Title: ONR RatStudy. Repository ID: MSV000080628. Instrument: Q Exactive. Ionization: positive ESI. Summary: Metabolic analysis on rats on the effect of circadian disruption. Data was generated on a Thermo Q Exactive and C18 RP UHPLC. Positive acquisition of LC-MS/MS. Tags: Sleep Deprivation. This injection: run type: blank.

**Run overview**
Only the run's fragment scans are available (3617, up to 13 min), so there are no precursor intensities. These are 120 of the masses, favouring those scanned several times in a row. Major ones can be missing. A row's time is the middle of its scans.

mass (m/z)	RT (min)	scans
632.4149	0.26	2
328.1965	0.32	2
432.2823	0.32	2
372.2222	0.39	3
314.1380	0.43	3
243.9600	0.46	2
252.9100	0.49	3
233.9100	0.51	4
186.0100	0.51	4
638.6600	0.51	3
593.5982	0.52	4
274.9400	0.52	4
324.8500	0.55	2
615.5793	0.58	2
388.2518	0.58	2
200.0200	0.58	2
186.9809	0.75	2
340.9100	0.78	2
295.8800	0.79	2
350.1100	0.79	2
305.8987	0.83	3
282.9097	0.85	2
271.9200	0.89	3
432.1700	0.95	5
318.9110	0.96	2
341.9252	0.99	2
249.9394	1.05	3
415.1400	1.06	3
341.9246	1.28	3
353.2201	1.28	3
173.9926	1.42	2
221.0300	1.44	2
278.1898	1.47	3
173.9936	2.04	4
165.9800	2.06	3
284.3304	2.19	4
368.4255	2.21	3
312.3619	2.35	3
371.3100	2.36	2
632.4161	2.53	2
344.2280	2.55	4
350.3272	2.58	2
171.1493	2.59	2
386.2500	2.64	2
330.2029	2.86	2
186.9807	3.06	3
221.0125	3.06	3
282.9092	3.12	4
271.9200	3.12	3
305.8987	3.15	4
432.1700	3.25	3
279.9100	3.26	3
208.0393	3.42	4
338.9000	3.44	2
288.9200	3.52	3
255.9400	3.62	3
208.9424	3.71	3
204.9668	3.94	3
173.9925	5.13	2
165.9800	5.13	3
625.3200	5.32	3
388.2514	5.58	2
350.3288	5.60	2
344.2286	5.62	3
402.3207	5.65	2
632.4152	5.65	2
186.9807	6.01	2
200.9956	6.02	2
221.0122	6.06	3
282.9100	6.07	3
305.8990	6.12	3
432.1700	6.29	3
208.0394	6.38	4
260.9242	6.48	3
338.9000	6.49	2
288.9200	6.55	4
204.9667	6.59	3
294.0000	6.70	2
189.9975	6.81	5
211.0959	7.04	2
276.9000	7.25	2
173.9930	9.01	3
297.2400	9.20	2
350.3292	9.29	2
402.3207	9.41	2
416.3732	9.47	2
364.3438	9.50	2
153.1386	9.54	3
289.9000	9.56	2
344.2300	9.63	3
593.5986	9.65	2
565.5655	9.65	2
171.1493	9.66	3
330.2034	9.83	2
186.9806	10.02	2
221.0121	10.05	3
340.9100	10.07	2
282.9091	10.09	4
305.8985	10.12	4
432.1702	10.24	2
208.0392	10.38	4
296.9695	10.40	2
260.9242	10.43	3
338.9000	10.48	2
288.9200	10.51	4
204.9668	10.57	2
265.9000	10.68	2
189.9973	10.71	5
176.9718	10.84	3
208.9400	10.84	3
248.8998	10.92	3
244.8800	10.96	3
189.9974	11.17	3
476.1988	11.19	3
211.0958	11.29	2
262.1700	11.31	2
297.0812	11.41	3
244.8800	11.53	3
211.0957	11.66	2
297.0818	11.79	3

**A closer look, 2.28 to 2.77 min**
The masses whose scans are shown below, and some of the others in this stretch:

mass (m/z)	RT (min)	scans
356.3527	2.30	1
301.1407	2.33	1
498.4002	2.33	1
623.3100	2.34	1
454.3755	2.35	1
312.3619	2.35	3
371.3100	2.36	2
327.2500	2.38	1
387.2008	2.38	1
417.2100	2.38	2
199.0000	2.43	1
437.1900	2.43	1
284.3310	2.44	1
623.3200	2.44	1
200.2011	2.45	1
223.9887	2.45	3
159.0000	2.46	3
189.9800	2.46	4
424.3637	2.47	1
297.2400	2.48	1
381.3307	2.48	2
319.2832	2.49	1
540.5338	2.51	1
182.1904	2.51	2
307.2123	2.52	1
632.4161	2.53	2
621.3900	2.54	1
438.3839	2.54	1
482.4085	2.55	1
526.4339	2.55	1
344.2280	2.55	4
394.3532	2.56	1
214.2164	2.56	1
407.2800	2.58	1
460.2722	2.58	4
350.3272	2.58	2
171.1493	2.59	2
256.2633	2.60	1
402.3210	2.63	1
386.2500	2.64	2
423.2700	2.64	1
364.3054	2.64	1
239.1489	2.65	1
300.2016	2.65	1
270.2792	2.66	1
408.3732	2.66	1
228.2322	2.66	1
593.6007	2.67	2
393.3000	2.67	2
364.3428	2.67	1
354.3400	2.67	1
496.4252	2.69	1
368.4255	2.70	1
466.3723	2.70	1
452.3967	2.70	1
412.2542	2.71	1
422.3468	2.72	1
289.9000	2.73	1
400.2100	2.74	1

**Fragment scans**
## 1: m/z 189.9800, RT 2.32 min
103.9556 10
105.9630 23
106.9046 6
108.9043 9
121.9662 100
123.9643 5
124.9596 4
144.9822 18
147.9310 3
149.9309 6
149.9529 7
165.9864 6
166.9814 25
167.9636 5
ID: Likely inorganic or metal-containing ion. Estimated probability 0.80.

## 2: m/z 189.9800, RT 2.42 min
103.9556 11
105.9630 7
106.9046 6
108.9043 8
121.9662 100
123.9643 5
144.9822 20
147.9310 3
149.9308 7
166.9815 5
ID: Likely inorganic or metal-containing ion. Estimated probability 0.80.

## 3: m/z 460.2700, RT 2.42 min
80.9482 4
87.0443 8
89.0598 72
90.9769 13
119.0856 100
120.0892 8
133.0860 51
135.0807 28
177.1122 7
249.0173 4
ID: Formula candidates: C26H38NO6+, score 0.51. If C26H38NO6+: fragments: 135.0807 C9H11O+, 119.0856 C9H11+, 87.0443 C4H7O2+. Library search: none.

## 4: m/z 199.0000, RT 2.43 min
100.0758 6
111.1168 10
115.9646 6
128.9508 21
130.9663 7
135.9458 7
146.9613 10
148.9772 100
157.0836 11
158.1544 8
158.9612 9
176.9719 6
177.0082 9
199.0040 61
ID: Likely inorganic or metal-containing ion. Estimated probability 0.80.

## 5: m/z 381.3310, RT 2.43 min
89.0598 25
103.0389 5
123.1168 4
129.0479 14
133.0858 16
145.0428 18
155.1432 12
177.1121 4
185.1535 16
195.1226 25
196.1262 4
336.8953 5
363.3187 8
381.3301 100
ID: No formula scored well. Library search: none.

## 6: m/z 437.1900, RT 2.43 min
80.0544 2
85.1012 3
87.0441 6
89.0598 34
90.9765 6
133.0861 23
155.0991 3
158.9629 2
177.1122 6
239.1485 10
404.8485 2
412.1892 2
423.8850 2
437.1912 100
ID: No formula scored well. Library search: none.

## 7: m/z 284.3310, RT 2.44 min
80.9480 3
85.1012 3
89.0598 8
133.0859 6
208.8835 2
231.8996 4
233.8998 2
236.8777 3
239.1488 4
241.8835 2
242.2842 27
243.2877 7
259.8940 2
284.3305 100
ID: Best ion formula, uncertain: C19H42N+.

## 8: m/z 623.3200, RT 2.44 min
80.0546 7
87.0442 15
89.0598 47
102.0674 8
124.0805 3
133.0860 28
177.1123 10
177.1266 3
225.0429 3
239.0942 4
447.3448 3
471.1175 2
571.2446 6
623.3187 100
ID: No formula scored well. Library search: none.

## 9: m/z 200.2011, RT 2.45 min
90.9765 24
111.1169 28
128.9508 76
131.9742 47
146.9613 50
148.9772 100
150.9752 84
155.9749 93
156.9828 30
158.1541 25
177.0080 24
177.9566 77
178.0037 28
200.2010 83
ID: Best ion formula, uncertain: C12H26NO+. Some main peaks are unassigned, so the spectrum may be mixed.

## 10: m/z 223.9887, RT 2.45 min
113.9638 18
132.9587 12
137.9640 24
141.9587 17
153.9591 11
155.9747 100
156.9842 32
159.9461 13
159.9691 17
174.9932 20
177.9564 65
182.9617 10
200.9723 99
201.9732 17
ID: Likely inorganic or metal-containing ion. Estimated probability 0.80.

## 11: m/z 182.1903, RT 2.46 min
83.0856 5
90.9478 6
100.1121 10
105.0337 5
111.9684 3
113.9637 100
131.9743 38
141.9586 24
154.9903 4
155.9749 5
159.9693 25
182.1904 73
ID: The ion is C12H24N+. Some main peaks are unassigned, so the spectrum may be mixed.

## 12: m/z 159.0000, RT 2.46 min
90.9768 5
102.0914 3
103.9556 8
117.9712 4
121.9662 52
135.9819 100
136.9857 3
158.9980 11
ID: Likely inorganic or metal-containing ion. Estimated probability 0.80.

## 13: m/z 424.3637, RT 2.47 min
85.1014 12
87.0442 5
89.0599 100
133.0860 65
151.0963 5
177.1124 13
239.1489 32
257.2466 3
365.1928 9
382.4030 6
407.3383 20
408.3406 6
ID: [M+NH4]+ of C22H46O6: Laureth-5, CCCCCCCCCCCCOCCOCCOCCOCCOCCO, or an isomer much like it. Estimated probability 0.93.
Peak formulas, by exact mass: 407.3383: C22H47O6+ | 239.1489: C10H23O6+ | 151.0963: C6H15O4+ | 87.0442: C4H7O2+ | 85.1014: C6H13+
Ranked candidates for C22H46O6 [M+NH4]+: Laureth-5, CCCCCCCCCCCCOCCOCCOCCOCCOCCO: 0.40 | something else: 0.60

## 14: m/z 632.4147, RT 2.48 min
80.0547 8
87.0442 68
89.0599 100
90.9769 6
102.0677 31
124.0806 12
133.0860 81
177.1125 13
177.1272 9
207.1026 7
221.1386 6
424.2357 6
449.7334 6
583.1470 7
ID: Formula candidates: C36H58NO8+, score 0.25; C34H59NNaO8+, score 0.08. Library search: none.

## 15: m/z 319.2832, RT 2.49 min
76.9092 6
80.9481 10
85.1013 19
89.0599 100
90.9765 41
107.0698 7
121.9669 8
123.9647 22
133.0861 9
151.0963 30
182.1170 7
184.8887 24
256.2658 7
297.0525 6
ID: Likely Triethylene Glycol Monododecyl Ether, CCCCCCCCCCCCOCCOCCOCCO or a close isomer (C18H38O4, [M+H]+). Estimated probability 0.76. Class: Organooxygen compounds.
Peak formulas, by exact mass: 151.0963: C6H15O4+ | 107.0698: C4H11O3+ | 85.1013: C6H13+
Ranked candidates for C18H38O4 [M+H]+: Triethylene Glycol Monododecyl Ether, CCCCCCCCCCCCOCCOCCOCCO: 0.33 | something else: 0.67

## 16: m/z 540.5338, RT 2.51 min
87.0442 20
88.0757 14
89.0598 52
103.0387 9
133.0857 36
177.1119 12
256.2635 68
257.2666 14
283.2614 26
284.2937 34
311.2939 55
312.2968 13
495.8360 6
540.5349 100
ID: Best ion formula, uncertain: C34H70NO3+. Estimated probability 0.86.
Peak formulas, by exact mass: 540.5349: C34H70NO3+ (precursor) | 311.2939: C20H39O2+ | 284.2937: C18H38NO+ | 256.2635: C16H34NO+ | 103.0387: C4H7O3+ | 88.0757: C4H10NO+ | 87.0442: C4H7O2+

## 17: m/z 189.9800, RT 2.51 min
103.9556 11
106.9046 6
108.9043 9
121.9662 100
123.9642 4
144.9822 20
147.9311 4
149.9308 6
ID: Likely inorganic or metal-containing ion. Estimated probability 0.80.

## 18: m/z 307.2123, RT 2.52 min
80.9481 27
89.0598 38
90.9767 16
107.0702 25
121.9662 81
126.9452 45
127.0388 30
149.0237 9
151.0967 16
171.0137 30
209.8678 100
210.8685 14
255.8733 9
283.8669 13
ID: No formula scored well. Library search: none.

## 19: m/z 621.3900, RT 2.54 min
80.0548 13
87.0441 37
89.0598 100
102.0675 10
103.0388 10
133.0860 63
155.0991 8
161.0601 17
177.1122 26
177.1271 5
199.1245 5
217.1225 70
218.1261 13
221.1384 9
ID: No formula scored well. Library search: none.

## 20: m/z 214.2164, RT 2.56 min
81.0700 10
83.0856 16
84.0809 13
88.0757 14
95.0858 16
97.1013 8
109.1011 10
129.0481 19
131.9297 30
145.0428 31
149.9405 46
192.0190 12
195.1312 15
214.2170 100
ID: Best ion formula, uncertain: C13H28NO+.

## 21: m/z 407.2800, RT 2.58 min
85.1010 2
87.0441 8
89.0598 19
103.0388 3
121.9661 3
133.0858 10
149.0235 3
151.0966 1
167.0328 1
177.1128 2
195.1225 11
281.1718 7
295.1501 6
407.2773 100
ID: Formula candidates: C24H39O5+, score 0.56. Top candidate: [M+H]+ of C24H38O5. If C24H39O5+: fragment formulas: 195.1225 C8H19O5+, 151.0966 C6H15O4+, 149.0235 C8H5O3+, 103.0388 C4H7O3+, 87.0441 C4H7O2+, 85.1010 C6H13+. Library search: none.

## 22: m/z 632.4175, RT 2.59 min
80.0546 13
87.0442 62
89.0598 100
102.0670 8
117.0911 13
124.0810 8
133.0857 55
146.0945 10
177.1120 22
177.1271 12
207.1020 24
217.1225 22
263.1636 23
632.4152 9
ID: Formula candidates: C36H58NO8+, score 0.19; C33H62NO8S+, score 0.08. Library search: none.

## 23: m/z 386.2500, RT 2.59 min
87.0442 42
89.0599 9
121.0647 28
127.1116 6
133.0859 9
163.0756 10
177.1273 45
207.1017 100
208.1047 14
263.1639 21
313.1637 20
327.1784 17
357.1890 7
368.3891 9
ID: Mass differences fit C3H9N to 327.1784. No formula scored well. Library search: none.

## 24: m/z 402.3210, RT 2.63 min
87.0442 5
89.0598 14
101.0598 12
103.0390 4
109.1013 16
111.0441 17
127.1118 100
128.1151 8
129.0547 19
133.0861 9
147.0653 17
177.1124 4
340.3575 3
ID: C22H44NO5+; most likely C22H40O5 as [M+NH4]+. No structure assigned. Estimated probability 0.82.
Peak formulas, by exact mass: 147.0653: C6H11O4+ | 129.0547: C6H9O3+ | 127.1118: C8H15O+ | 111.0441: C6H7O2+ | 109.1013: C8H13+ | 101.0598: C5H9O2+ | 87.0442: C4H7O2+

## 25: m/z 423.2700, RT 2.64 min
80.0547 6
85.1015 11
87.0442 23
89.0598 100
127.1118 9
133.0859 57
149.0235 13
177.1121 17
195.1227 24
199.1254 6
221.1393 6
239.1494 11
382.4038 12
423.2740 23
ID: Formula candidates: C19H39N2O8+, score 0.15. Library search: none.

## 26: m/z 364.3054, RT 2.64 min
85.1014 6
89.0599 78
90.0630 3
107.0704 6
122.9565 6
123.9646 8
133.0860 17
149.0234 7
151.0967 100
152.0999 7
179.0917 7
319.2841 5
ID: C19H42NO5+; most likely C19H38O5 as [M+NH4]+. No structure assigned. Estimated probability 0.95.
Peak formulas, by exact mass: 319.2841: C18H39O4+ | 179.0917: C7H15O5+ | 151.0967: C6H15O4+ | 107.0704: C4H11O3+ | 85.1014: C6H13+

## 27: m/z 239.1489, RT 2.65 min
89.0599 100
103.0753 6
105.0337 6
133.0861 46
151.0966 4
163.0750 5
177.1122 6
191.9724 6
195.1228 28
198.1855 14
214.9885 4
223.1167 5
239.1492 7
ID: Likely pentaethylene glycol, OCCOCCOCCOCCOCCO (C10H22O6, [M+H]+). Estimated probability 0.75. Class: Organooxygen compounds.
Peak formulas, by exact mass: 239.1492: C10H23O6+ (precursor) | 223.1167: C9H19O6+ | 195.1228: C8H19O5+ | 177.1122: C8H17O4+ | 151.0966: C6H15O4+ | 133.0861: C6H13O3+ | 105.0337: C7H5O+ | 103.0753: C5H11O2+ | 89.0599: C4H9O2+
Ranked candidates for C10H22O6 [M+H]+: pentaethylene glycol, OCCOCCOCCOCCOCCO: 0.75 | something else: 0.25

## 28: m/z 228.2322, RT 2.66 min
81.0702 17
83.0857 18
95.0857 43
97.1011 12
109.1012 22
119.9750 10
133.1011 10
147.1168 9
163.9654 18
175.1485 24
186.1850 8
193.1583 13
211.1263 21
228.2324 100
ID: C14H30NO+; most likely C14H29NO as [M+H]+. No structure assigned.

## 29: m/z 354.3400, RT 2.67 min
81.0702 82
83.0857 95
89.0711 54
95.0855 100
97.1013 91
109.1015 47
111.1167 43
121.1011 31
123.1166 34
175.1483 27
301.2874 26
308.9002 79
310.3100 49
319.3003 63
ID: No formula scored well. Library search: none.

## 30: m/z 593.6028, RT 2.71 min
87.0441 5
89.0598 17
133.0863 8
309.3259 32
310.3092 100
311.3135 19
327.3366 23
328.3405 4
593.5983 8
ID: [M+H]+ of C38H76N2O2; a weak lead is CCCCCCCCCCCCCCCCCC(=O)NCCNC(=O)CCCCCCCCCCCCCCCCC or something close to it. Estimated probability 0.52. Class: Fatty Acyls.
Peak formulas, by exact mass: 593.5983: C38H77N2O2+ (precursor) | 327.3366: C20H43N2O+ | 310.3092: C20H40NO+ | 309.3259: C20H41N2+ | 87.0441: C4H7O2+
Ranked candidates for C38H76N2O2 [M+H]+: CCCCCCCCCCCCCCCCCC(=O)NCCNC(=O)CCCCCCCCCCCCCCCCC: 0.43 | something else: 0.57

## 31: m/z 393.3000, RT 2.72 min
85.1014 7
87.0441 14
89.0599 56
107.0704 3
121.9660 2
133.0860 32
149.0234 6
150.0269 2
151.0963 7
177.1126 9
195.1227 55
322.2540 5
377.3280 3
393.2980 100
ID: [M+Na]+ of C22H42O4; best candidate, uncertain: Di(2-ethylhexyl) adipate, CCCCC(CC)COC(=O)CCCCC(=O)OCC(CC)CCCC. This ion alone may not settle the call. Estimated probability 0.60.
Peak formulas, by exact mass: 393.2980: C22H42NaO4+ (precursor) | 151.0963: C6H15O4+ | 107.0704: C4H11O3+ | 87.0441: C4H7O2+ | 85.1014: C6H13+

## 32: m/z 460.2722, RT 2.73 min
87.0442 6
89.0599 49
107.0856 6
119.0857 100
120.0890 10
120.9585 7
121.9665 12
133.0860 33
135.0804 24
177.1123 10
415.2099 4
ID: Formula candidates: C23H42NO6S+, score 0.50. If C23H42NO6S+: fragments: 135.0804 C9H11O+, 120.9585 C2HO4S+, 119.0857 C9H11+, 107.0856 C8H11+, 87.0442 C4H7O2+. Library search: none.

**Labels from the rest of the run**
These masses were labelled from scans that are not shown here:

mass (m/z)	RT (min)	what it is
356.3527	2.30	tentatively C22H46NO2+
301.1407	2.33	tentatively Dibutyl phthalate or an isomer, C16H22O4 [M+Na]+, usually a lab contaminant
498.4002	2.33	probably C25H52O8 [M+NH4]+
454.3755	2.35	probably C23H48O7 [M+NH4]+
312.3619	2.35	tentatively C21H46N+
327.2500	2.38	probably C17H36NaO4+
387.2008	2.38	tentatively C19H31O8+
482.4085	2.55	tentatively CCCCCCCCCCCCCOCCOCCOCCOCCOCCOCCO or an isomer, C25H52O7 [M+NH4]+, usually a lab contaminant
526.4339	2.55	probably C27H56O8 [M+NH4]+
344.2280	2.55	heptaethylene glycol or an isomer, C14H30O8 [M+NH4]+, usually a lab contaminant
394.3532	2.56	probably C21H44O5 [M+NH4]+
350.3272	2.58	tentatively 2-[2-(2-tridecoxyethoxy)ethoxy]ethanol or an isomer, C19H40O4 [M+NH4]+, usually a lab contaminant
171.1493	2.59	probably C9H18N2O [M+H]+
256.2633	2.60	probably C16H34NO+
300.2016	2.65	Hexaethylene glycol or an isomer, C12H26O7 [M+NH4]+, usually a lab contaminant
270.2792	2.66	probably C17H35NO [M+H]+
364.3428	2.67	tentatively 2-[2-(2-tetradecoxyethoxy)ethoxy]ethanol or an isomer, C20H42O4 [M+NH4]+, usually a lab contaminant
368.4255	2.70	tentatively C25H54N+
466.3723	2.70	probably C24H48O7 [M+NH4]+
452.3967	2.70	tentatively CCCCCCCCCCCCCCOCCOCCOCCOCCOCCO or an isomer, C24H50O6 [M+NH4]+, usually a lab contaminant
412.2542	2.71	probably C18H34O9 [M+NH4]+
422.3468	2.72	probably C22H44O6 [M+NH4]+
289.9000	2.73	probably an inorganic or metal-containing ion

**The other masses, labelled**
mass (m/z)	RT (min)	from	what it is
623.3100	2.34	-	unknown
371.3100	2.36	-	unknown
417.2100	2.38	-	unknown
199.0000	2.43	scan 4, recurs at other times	probably an inorganic or metal-containing ion (perhaps background, or a peak's tail)
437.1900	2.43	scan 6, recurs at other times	unknown (perhaps background, or a peak's tail)
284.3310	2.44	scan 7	tentatively C19H42N+
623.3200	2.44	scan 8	unknown
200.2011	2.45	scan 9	tentatively C12H26NO+ (the spectrum may be mixed)
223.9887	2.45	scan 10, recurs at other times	probably an inorganic or metal-containing ion (perhaps background, or a peak's tail)
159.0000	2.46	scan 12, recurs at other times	probably an inorganic or metal-containing ion (perhaps background, or a peak's tail)
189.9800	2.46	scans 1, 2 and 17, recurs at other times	probably an inorganic or metal-containing ion (perhaps background, or a peak's tail)
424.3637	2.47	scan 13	Laureth-5 or an isomer, C22H46O6 [M+NH4]+, usually a lab contaminant
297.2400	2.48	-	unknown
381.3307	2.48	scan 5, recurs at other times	unknown (perhaps background, or a peak's tail)
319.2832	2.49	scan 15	likely Triethylene Glycol Monododecyl Ether or an isomer, C18H38O4 [M+H]+, usually a lab contaminant
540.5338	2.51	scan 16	tentatively C34H70NO3+
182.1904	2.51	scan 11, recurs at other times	probably C12H24N+ (the spectrum may be mixed) (perhaps background, or a peak's tail)
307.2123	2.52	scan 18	unknown
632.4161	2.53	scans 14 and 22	unknown
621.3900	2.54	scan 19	unknown
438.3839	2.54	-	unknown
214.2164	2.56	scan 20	tentatively C13H28NO+
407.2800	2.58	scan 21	unknown
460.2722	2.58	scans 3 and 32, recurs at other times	unknown (perhaps background, or a peak's tail)
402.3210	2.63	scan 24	probably C22H40O5 [M+NH4]+
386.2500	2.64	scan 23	unknown
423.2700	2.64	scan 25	unknown
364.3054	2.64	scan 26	probably C19H38O5 [M+NH4]+
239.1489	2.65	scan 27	likely pentaethylene glycol, C10H22O6 [M+H]+, usually a lab contaminant
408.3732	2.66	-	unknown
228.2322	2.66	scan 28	probably C14H29NO [M+H]+
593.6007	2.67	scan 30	tentatively CCCCCCCCCCCCCCCCCC(=O)NCCNC(=O)CCCCCCCCCCCCCCCCC or an isomer, C38H76N2O2 [M+H]+, usually a lab contaminant
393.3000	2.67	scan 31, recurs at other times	tentatively Di(2-ethylhexyl) adipate, C22H42O4 [M+Na]+, usually a lab contaminant (perhaps background, or a peak's tail)
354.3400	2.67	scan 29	unknown
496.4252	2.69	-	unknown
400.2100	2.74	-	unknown